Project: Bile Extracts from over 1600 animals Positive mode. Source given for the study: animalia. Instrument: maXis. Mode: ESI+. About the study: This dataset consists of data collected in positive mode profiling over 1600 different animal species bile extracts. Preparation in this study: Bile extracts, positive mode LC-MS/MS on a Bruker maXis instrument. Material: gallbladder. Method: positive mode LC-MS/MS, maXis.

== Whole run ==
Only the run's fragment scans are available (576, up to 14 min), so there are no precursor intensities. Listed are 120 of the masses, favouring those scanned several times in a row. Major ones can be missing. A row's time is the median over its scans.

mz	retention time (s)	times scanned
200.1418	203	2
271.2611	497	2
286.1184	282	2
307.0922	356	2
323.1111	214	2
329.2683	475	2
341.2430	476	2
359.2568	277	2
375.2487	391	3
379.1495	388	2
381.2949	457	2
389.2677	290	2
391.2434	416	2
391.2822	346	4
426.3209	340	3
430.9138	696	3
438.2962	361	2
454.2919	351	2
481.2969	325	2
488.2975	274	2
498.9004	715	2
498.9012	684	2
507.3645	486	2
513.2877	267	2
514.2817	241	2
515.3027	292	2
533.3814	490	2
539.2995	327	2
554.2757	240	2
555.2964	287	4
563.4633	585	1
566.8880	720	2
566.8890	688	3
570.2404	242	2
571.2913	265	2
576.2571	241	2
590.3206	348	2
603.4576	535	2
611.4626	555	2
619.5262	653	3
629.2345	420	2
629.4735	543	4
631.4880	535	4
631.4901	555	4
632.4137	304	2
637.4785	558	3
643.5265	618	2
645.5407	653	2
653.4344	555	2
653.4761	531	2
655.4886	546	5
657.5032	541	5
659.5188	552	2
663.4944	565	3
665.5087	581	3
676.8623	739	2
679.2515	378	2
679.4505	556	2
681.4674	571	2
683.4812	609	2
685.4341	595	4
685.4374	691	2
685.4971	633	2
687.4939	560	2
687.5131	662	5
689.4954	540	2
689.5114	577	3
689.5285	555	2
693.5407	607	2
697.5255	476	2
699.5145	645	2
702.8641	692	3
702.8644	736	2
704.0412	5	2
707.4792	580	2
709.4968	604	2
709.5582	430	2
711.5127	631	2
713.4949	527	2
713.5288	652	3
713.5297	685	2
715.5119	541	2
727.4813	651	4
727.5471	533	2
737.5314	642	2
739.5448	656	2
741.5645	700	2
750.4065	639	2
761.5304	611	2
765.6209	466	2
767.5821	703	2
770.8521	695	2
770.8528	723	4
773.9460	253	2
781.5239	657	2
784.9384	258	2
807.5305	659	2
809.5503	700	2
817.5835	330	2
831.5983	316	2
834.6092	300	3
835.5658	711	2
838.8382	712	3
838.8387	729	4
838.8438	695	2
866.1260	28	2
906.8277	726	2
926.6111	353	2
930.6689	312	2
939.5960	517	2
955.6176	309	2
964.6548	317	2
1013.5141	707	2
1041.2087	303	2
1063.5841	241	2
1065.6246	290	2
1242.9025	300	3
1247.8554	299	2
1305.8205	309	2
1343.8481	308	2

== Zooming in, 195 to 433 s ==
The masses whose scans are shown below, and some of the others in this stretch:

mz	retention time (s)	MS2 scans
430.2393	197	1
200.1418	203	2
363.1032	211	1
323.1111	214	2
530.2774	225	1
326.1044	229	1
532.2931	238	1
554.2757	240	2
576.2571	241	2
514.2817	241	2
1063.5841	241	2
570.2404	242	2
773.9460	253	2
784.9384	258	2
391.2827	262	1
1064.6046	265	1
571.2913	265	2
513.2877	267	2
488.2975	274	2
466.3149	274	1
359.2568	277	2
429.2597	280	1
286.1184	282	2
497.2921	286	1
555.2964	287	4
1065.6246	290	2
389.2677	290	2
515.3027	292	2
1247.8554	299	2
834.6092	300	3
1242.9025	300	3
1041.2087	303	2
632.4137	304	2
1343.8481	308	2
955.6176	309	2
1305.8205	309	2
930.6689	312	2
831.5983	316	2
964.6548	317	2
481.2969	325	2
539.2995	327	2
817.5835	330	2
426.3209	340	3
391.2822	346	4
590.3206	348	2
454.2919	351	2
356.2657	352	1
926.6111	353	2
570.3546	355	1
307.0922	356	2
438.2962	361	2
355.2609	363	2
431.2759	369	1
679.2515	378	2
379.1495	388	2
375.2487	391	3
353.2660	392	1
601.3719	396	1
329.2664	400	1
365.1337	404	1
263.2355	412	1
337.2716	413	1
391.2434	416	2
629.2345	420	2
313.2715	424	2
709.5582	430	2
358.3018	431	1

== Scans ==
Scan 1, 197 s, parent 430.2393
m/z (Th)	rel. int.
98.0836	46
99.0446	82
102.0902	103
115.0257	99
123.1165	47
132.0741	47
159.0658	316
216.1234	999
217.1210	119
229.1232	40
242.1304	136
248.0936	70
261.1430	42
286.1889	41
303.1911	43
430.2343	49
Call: Likely COC(=O)CCC(=O)OCCN1C(C)(C)CC(OC(=O)CCC(=O)OC)CC1(C)C (C21H35NO8, [M+H]+). (p = 0.74).
Peaks: m/z 99.0446 C5H7O2+; m/z 102.0902 C5H12NO+; m/z 123.1165 C9H15+; m/z 159.0658 C10H9NO+•; m/z 216.1234 C10H18NO4+; m/z 217.1210 C14H17O2+
Ranked candidates for C21H35NO8 [M+H]+: COC(=O)CCC(=O)OCCN1C(C)(C)CC(OC(=O)CCC(=O)OC)CC1(C)C 74%; not listed 26%

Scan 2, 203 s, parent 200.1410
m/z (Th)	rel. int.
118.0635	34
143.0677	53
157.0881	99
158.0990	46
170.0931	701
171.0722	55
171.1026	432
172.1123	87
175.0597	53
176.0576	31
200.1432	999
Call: Ion formula probably C14H18N+.

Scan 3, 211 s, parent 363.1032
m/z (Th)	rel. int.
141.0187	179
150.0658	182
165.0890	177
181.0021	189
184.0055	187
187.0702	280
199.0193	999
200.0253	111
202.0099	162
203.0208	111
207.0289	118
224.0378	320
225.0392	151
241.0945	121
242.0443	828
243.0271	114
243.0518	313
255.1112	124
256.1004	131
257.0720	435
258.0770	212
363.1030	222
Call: Neutral losses: C6H8O6 to 187.0702. Low-mass fragments fit 141.0187 C6H5O4+.

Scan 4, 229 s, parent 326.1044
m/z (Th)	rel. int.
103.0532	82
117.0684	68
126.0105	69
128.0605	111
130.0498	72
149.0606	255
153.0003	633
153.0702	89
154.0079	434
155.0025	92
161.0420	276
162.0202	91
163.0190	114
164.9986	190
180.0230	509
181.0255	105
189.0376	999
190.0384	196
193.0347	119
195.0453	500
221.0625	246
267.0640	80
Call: Low-mass fragments fit 130.0498 C5H8NO3+, 103.0532 C8H7+.

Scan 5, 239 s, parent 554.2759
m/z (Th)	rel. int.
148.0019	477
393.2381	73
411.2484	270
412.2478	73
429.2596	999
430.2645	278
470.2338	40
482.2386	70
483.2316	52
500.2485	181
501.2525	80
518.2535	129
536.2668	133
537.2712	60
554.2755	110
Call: [M+Na]+ of C26H45NO8S; a weak lead is CC(CCC(=O)NCCS(=O)(=O)O)C1CCC2C3C(O)CC4C(O)C(O)CCC4(C)C3CC(O)C12C or something close to it. (p = 0.51).
Ranked candidates for C26H45NO8S [M+Na]+: CC(CCC(=O)NCCS(=O)(=O)O)C1CCC2C3C(O)CC4C(O)C(O)CCC4(C)C3CC(O)C12C 3%; CC(CCC(=O)NCCS(=O)(=O)O)C1CCC2(O)C3C(O)CC4CC(O)CC(O)C4(C)C3CCC12C 3%; CC(CCC(=O)NCCS(=O)(=O)O)C1CCC2C3C(O)CC4(O)CC(O)CCC4(C)C3CC(O)C12C (in silico) 3%; CC(CCC(=O)NCCS(=O)(=O)O)C1C(O)CC2C3C(O)CC4CC(O)CCC4(C)C3CC(O)C21C (in silico) 3%; not listed 88%

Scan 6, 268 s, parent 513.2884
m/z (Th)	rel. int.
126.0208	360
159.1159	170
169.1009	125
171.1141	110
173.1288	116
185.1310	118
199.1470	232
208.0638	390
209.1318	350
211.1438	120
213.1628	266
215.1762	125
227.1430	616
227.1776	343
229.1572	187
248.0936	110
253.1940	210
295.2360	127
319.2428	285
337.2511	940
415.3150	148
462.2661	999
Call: Ion C27H45O7S+, likely [M+H-2H2O]+ of C27H48O9S; structure open. This scan alone may not settle the call. (p = 0.72).
Peaks: m/z 159.1159 C12H15+; m/z 169.1009 C13H13+; m/z 185.1310 C14H17+; m/z 199.1470 C15H19+; m/z 209.1318 C16H17+; m/z 213.1628 C16H21+; m/z 227.1430 C16H19O+; m/z 227.1776 C17H23+; m/z 229.1572 C16H21O+; m/z 253.1940 C19H25+; m/z 319.2428 C21H35S+; m/z 337.2511 C24H33O+
Ranked candidates for C27H48O9S [M+H-2H2O]+: 5beta-scymnol sulfate, CC(CCC(O)C(CO)COS(=O)(=O)O)C1CCC2C3C(O)CC4CC(O)CCC4(C)C3CC(O)C12C 32%; not listed 68%

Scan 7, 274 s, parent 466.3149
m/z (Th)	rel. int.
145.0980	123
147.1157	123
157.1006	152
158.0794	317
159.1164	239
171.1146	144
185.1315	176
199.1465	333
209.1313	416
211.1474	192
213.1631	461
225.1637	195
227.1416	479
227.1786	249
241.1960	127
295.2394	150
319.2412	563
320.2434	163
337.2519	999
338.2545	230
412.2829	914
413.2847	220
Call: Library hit: glycocholic acid; C26H43NO6; [M+H]+; CC(CCC(=O)NCC(=O)O)C1CCC2C3C(O)CC4CC(O)CCC4(C)C3CC(O)C12C.
Peaks: m/z 147.1157 C11H15+; m/z 157.1006 C12H13+; m/z 158.0794 C7H12NO3+; m/z 159.1164 C12H15+; m/z 171.1146 C13H15+; m/z 185.1315 C14H17+; m/z 199.1465 C15H19+; m/z 209.1313 C16H17+; m/z 211.1474 C16H19+; m/z 213.1631 C16H21+; m/z 225.1637 C17H21+; m/z 227.1416 C16H19O+; m/z 227.1786 C17H23+; m/z 319.2412 C24H31+; m/z 337.2519 C24H33O+; m/z 412.2829 C26H38NO3+ (loss of 3 H2O)

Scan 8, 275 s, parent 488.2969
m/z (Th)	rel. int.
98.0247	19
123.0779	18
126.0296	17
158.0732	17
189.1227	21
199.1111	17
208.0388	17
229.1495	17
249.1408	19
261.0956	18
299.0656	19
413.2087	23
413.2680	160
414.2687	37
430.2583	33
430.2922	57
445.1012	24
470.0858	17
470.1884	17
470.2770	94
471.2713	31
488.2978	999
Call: Comes out with scan 7, and the two masses fit one molecule, C26H43NO6, as [M+H]+ there and [M+Na]+ here. [M+Na]+ of C26H43NO6; a weak lead is glycocholic acid, CC(CCC(=O)NCC(=O)O)C1CCC2C3C(O)CC4CC(O)CCC4(C)C3CC(O)C12C or something close to it.

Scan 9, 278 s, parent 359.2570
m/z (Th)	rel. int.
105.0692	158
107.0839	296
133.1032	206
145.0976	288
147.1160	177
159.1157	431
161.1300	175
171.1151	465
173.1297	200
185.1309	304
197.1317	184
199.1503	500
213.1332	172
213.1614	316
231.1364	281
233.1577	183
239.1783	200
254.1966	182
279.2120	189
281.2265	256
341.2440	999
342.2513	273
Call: Likely Norcholic acid, CC(CC(=O)O)C1CCC2C3C(O)CC4CC(O)CCC4(C)C3CC(O)C12C (C23H38O5, [M+H-2H2O]+). (p = 0.74). Likely class: Steroids and steroid derivatives.
Peaks: m/z 105.0692 C8H9+; m/z 107.0839 C8H11+; m/z 147.1160 C11H15+; m/z 159.1157 C12H15+; m/z 171.1151 C13H15+; m/z 185.1309 C14H17+; m/z 197.1317 C15H17+; m/z 213.1614 C16H21+; m/z 231.1364 C15H19O2+; m/z 239.1783 C18H23+; m/z 281.2265 C21H29+ (loss of C2H6O3); m/z 341.2440 C23H33O2+ (loss of H2O); m/z 342.2513 C23H34O2+•
Ranked candidates for C23H38O5 [M+H-2H2O]+: Norcholic acid, CC(CC(=O)O)C1CCC2C3C(O)CC4CC(O)CCC4(C)C3CC(O)C12C 74%; Noravicholic acid, CC(CC(=O)O)C1C(O)CC2C3C(O)CC4CC(O)CCC4(C)C3CCC21C 5%; not listed 21%

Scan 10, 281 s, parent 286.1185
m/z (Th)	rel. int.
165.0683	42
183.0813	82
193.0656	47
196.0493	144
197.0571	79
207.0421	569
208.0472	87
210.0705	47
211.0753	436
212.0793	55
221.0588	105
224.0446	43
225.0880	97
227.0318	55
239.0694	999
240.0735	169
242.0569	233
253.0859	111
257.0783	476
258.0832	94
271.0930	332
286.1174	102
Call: Candidate ion formulas, none certain: C15H16N3O3+, score 0.58. If right, neutral C15H15N3O3, [M+H]+. If C15H16N3O3+: fragment formulas: 211.0753 C14H11O2+, 196.0493 C11H6N3O+, 165.0683 C13H9+.

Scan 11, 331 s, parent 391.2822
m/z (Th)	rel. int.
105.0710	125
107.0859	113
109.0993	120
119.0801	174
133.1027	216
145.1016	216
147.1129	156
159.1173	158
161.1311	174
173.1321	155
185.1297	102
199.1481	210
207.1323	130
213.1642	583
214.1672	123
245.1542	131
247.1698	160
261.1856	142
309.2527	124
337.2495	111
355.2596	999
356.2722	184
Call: Ion C24H39O4+, likely [M+H]+ of C24H38O4; structure open. (p = 0.76). Likely class: Steroids and steroid derivatives. This scan alone may not settle the call.
Peaks: m/z 107.0859 C8H11+; m/z 145.1016 C11H13+; m/z 161.1311 C12H17+; m/z 173.1321 C13H17+; m/z 199.1481 C15H19+; m/z 213.1642 C16H21+; m/z 247.1698 C16H23O2+; m/z 337.2495 C24H33O+ (loss of 3 H2O); m/z 355.2596 C24H35O2+ (loss of 2 H2O)
Ranked candidates: CC(CCC(=O)O)C1CCC2C3CC(=O)C4CC(O)CCC4(C)C3CCC12C as [M+H]+ 14%; 3beta,7beta-Dihydroxychol-5-en-24-oic Acid, CC(CCC(=O)O)C1CCC2C3C(O)C=C4CC(O)CCC4(C)C3CCC12C as [M+H]+ 6%; Muricholic acid, CC(CCC(=O)O)C1CCC2C3C(O)C(O)C4CC(O)CCC4(C)C3CCC12C as [M+H-H2O]+ 4%; 12alpha-hydroxy-3-oxo-5beta-cholan-24-oate, CC(CCC(=O)O)C1CCC2C3CCC4CC(=O)CCC4(C)C3CC(O)C12C as [M+H]+ 3%; not listed 73%

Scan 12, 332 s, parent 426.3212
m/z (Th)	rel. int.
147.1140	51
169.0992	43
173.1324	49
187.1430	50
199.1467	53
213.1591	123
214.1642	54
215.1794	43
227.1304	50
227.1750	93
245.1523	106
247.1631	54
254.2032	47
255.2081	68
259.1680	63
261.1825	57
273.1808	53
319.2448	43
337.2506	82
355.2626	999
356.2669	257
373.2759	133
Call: [M+NH4]+ of C24H40O5; probably cholic acid, CC(CCC(=O)O)C1CCC2C3C(O)CC4CC(O)CCC4(C)C3CC(O)C12C or a near isomer. This scan alone may not settle the call. (p = 0.83).
Peaks: m/z 169.0992 C13H13+; m/z 173.1324 C13H17+; m/z 199.1467 C15H19+; m/z 215.1794 C16H23+; m/z 319.2448 C17H35O5+; m/z 337.2506 C24H33O+; m/z 355.2626 C24H35O2+
Ranked candidates for C24H40O5 [M+NH4]+: cholic acid, CC(CCC(=O)O)C1CCC2C3C(O)CC4CC(O)CCC4(C)C3CC(O)C12C 9%; 1beta,3alpha,7alpha-Trihydroxy-5beta-cholan-24-oic Acid, CC(CCC(=O)O)C1CCC2C3C(O)CC4CC(O)CC(O)C4(C)C3CCC12C 6%; CC(C(=O)O)C(C)C1CCC2C3C(O)CC4CC(O)CCC4(C)C3CC(O)C12C 5%; avicholic acid, CC(CCC(=O)O)C1C(O)CC2C3C(O)CC4CC(O)CCC4(C)C3CCC21C 3%; not listed 77%

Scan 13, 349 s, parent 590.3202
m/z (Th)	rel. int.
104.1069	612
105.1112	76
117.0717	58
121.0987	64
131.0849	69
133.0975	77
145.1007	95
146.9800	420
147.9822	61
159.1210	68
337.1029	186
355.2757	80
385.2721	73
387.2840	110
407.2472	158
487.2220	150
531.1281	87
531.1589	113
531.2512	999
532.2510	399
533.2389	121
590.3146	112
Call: Composition C30H50NNaO7P+; not identified further. (p = 0.97). Likely class: Glycerophospholipids.
Peaks: m/z 104.1069 C5H14NO+; m/z 131.0849 C10H11+; m/z 145.1007 C11H13+; m/z 146.9800 C2H5NaO4P+; m/z 387.2840 C23H40NaO3+; m/z 532.2510 C27H42NaO7P+•; m/z 590.3146 C30H50NNaO7P+ (precursor)

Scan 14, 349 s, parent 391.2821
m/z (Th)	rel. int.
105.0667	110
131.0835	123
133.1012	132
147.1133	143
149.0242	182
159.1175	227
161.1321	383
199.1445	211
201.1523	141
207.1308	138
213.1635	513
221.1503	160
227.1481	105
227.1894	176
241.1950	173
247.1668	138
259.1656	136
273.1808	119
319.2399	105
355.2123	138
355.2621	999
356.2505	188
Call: Ion formula probably C24H39O4+. This scan alone may not settle the call. (p = 0.89).
Peaks: m/z 133.1012 C10H13+; m/z 161.1321 C12H17+; m/z 213.1635 C16H21+; m/z 241.1950 C18H25+; m/z 247.1668 C16H23O2+; m/z 319.2399 C24H31+; m/z 355.2621 C24H35O2+ (loss of 2 H2O)
Ranked candidates: CC(CCC(=O)O)C1CCC2C3CC(=O)C4CC(O)CCC4(C)C3CCC12C as [M+H]+ 13%; 3beta,7beta-Dihydroxychol-5-en-24-oic Acid, CC(CCC(=O)O)C1CCC2C3C(O)C=C4CC(O)CCC4(C)C3CCC12C as [M+H]+ 5%; Muricholic acid, CC(CCC(=O)O)C1CCC2C3C(O)C(O)C4CC(O)CCC4(C)C3CCC12C as [M+H-H2O]+ 3%; 12alpha-hydroxy-3-oxo-5beta-cholan-24-oate, CC(CCC(=O)O)C1CCC2C3CCC4CC(=O)CCC4(C)C3CC(O)C12C as [M+H]+ 3%; not listed 76%

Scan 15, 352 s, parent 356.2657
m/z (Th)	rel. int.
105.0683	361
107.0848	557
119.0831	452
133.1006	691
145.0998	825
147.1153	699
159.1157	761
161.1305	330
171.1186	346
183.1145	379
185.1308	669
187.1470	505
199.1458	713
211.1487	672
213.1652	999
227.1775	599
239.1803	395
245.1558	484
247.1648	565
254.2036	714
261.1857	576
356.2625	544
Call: Low-mass fragments fit 159.1157 C12H15+, 133.1006 C10H13+, 107.0848 C8H11+.

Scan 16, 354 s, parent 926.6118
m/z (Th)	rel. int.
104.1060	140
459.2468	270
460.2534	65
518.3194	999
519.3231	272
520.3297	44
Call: Ion formula probably C50H89NO12P+. (p = 0.64).
Peaks: m/z 104.1060 C5H14NO+; m/z 460.2534 C22H38NO9+; m/z 518.3194 C26H49NO7P+

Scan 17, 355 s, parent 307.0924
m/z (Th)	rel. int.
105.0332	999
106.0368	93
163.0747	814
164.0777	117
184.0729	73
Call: Candidate ion formulas, none certain: C14H15N2O6+, score 0.36.

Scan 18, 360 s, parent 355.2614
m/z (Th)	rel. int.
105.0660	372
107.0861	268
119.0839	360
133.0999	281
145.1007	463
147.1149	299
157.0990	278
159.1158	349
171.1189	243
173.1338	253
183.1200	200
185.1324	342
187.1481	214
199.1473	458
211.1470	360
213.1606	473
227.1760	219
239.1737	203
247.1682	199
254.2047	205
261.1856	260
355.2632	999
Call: Ion C24H35O2+, likely [M+H-2H2O]+ of C24H38O4; structure open.

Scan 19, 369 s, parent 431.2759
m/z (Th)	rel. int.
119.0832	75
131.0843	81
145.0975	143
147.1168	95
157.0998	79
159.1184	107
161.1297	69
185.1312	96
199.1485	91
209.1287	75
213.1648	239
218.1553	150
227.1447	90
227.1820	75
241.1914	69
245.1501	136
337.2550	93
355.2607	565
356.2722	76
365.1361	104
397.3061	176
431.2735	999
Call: Composition C24H40NaO5+; not identified further. (p = 0.95).
Peaks: m/z 131.0843 C10H11+; m/z 147.1168 C11H15+; m/z 157.0998 C12H13+; m/z 185.1312 C14H17+; m/z 199.1485 C15H19+; m/z 245.1501 C14H22NaO2+; m/z 431.2735 C24H40NaO5+ (precursor)

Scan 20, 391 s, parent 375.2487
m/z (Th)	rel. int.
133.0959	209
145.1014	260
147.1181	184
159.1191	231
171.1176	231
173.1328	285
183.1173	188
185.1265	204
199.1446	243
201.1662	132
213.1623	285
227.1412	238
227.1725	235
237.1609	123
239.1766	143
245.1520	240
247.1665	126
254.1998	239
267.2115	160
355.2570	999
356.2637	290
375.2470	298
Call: Composition C21H36NaO4+; not identified further. Another ion of the same compound would help confirm this.

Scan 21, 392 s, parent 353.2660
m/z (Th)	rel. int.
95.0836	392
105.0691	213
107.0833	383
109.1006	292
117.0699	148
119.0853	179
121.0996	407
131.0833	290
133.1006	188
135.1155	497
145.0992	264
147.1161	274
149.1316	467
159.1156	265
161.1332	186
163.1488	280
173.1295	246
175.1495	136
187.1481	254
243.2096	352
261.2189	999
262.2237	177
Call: Ion C21H37O4+, likely [M+H]+ of C21H36O4; structure open. (p = 0.97).
Peaks: m/z 105.0691 C8H9+; m/z 109.1006 C8H13+; m/z 117.0699 C9H9+; m/z 119.0853 C9H11+; m/z 121.0996 C9H13+; m/z 133.1006 C10H13+; m/z 135.1155 C10H15+; m/z 145.0992 C11H13+; m/z 147.1161 C11H15+; m/z 149.1316 C11H17+; m/z 159.1156 C12H15+; m/z 187.1481 C14H19+; m/z 243.2096 C18H27+; m/z 261.2189 C18H29O+ (loss of C3H8O3)

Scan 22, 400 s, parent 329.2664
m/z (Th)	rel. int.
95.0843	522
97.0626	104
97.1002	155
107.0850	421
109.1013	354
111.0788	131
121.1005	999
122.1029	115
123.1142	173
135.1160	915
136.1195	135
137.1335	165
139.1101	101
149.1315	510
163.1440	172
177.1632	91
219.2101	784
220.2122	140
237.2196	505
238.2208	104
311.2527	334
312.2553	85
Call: Ion C19H37O4+, likely [M+H]+ of C19H36O4; structure open. (p = 0.97).
Peaks: m/z 95.0843 C7H11+; m/z 97.1002 C7H13+; m/z 107.0850 C8H11+; m/z 109.1013 C8H13+; m/z 111.0788 C7H11O+; m/z 121.1005 C9H13+; m/z 135.1160 C10H15+; m/z 139.1101 C9H15O+; m/z 149.1315 C11H17+; m/z 177.1632 C13H21+; m/z 219.2101 C16H27+; m/z 237.2196 C16H29O+ (loss of C3H8O3)

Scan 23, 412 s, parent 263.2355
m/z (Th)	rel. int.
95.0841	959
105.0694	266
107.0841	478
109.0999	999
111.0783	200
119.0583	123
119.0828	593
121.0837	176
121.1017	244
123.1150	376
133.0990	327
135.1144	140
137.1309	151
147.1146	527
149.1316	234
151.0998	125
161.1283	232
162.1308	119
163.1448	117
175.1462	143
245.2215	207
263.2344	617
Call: Composition C18H31O+; not identified further. (p = 1.00).
Peaks: m/z 95.0841 C7H11+; m/z 105.0694 C8H9+; m/z 107.0841 C8H11+; m/z 109.0999 C8H13+; m/z 121.1017 C9H13+; m/z 123.1150 C9H15+; m/z 137.1309 C10H17+; m/z 149.1316 C11H17+; m/z 175.1462 C13H19+ (loss of C5H12O); m/z 263.2344 C18H31O+ (precursor)

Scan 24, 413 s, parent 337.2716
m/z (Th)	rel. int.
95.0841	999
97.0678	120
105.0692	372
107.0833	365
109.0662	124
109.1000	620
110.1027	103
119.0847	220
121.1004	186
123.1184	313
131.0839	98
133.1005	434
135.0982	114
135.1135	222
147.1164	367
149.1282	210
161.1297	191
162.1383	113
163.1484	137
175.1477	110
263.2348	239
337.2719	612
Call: Composition C21H37O3+; not identified further. (p = 1.00).
Peaks: m/z 95.0841 C7H11+; m/z 105.0692 C8H9+; m/z 109.1000 C8H13+; m/z 119.0847 C9H11+; m/z 121.1004 C9H13+; m/z 131.0839 C10H11+; m/z 133.1005 C10H13+; m/z 147.1164 C11H15+; m/z 162.1383 C12H18+•; m/z 163.1484 C12H19+; m/z 175.1477 C13H19+; m/z 263.2348 C18H31O+ (loss of C3H6O2); m/z 337.2719 C21H37O3+ (precursor)

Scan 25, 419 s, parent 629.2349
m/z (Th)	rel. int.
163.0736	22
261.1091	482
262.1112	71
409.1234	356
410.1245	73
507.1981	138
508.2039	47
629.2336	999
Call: Ion C34H38NaO10+, likely [M+Na]+ of C34H38O10; structure open. This scan alone may not settle the call. (p = 0.74).
Peaks: m/z 163.0736 C10H11O2+; m/z 629.2336 C34H38NaO10+ (precursor)

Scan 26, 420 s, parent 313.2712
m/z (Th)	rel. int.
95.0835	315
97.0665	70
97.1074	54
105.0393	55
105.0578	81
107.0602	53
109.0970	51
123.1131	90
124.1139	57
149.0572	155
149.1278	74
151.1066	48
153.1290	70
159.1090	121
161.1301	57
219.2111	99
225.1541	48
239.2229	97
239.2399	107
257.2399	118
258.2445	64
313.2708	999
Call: Ion formula probably C19H37O3+. This spectrum alone may not be enough to confirm it.

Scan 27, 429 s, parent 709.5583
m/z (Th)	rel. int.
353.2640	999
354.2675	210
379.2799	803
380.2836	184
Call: Ion formula probably C39H79N2NaO5P+. Another ion of the same compound would help confirm this.

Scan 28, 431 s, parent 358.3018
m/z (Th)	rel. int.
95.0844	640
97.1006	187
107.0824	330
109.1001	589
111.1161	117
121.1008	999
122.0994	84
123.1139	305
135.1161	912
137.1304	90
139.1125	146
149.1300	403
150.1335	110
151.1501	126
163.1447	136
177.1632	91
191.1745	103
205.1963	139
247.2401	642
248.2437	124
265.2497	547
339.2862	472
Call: Low-mass fragments fit 135.1161 C10H15+, 121.1008 C9H13+, 111.1161 C8H15+, 109.1001 C8H13+, 97.1006 C7H13+.

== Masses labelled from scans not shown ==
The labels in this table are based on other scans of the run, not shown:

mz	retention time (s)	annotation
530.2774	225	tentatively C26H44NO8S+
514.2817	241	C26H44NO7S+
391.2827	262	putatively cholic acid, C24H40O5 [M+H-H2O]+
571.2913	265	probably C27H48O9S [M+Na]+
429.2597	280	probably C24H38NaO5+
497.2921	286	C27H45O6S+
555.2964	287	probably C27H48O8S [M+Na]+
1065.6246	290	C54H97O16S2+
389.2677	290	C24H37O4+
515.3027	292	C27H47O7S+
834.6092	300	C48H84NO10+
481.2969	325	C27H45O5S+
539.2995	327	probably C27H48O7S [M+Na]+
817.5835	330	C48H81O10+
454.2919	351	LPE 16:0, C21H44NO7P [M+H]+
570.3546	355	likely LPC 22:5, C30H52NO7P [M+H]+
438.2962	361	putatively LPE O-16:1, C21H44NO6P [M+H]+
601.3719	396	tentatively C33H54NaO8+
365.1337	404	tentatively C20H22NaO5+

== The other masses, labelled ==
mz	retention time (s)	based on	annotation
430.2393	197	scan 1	likely COC(=O)CCC(=O)OCCN1C(C)(C)CC(OC(=O)CCC(=O)OC)CC1(C)C, C21H35NO8 [M+H]+, usually a lab contaminant
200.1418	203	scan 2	tentatively C14H18N+
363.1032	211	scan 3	not assigned
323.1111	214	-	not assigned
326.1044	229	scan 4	not assigned
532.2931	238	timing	probably [M+H]+ of the molecule that gives 554.2757 (C26H45NO8S)
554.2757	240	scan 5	tentatively CC(CCC(=O)NCCS(=O)(=O)O)C1CCC2C3C(O)CC4C(O)C(O)CCC4(C)C3CC(O)C12C or an isomer, C26H45NO8S [M+Na]+
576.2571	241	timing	probably [M+2Na-H]+ of the molecule that gives 554.2757 (C26H45NO8S)
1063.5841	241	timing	probably [2M+H]+ of the molecule that gives 554.2757 (C26H45NO8S)
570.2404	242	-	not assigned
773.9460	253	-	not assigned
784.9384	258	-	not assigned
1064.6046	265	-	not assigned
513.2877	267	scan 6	probably C27H48O9S [M+H-2H2O]+
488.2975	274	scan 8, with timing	probably [M+Na]+ of the molecule that gives 466.3149 (putatively glycocholic acid)
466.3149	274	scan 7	putatively glycocholic acid, C26H43NO6 [M+H]+
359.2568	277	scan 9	likely Norcholic acid, C23H38O5 [M+H-2H2O]+
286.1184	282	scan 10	not assigned
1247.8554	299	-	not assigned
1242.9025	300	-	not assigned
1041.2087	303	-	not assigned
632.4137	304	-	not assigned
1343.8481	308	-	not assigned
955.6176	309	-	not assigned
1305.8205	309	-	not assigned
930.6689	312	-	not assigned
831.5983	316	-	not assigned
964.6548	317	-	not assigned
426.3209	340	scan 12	likely cholic acid or an isomer, C24H40O5 [M+NH4]+
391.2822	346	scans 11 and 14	probably C24H38O4 [M+H]+
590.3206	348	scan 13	C30H50NNaO7P+
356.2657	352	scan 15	not assigned
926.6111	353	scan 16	tentatively C50H89NO12P+
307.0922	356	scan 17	not assigned
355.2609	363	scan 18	probably C24H38O4 [M+H-2H2O]+
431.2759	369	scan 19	C24H40NaO5+
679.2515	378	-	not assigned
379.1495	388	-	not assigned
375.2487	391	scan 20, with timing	probably [M+Na]+ of the molecule that gives 353.2660 (C21H36O4)
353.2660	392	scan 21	probably C21H36O4 [M+H]+
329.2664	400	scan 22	probably C19H36O4 [M+H]+
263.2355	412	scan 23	C18H31O+
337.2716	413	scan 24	C21H37O3+
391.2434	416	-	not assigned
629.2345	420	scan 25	probably C34H38O10 [M+Na]+
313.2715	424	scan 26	tentatively C19H37O3+
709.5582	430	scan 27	tentatively C39H79N2NaO5P+
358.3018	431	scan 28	not assigned

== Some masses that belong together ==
- At 240 s, 4 masses probably come from one molecule, tentatively CC(CCC(=O)NCCS(=O)(=O)O)C1CCC2C3C(O)CC4C(O)C(O)CCC4(C)C3CC(O)C12C or an isomer (C26H45NO8S): 554.2757 [M+Na]+, 532.2931 [M+H]+, 576.2571 [M+2Na-H]+ and 1063.5841 [2M+H]+.
- At 274 s, 2 masses probably come from one molecule, putatively glycocholic acid (C26H43NO6): 466.3149 [M+H]+ and 488.2975 [M+Na]+.
- At 392 s, 2 masses probably come from one molecule, C21H36O4: 353.2660 [M+H]+ and 375.2487 [M+Na]+.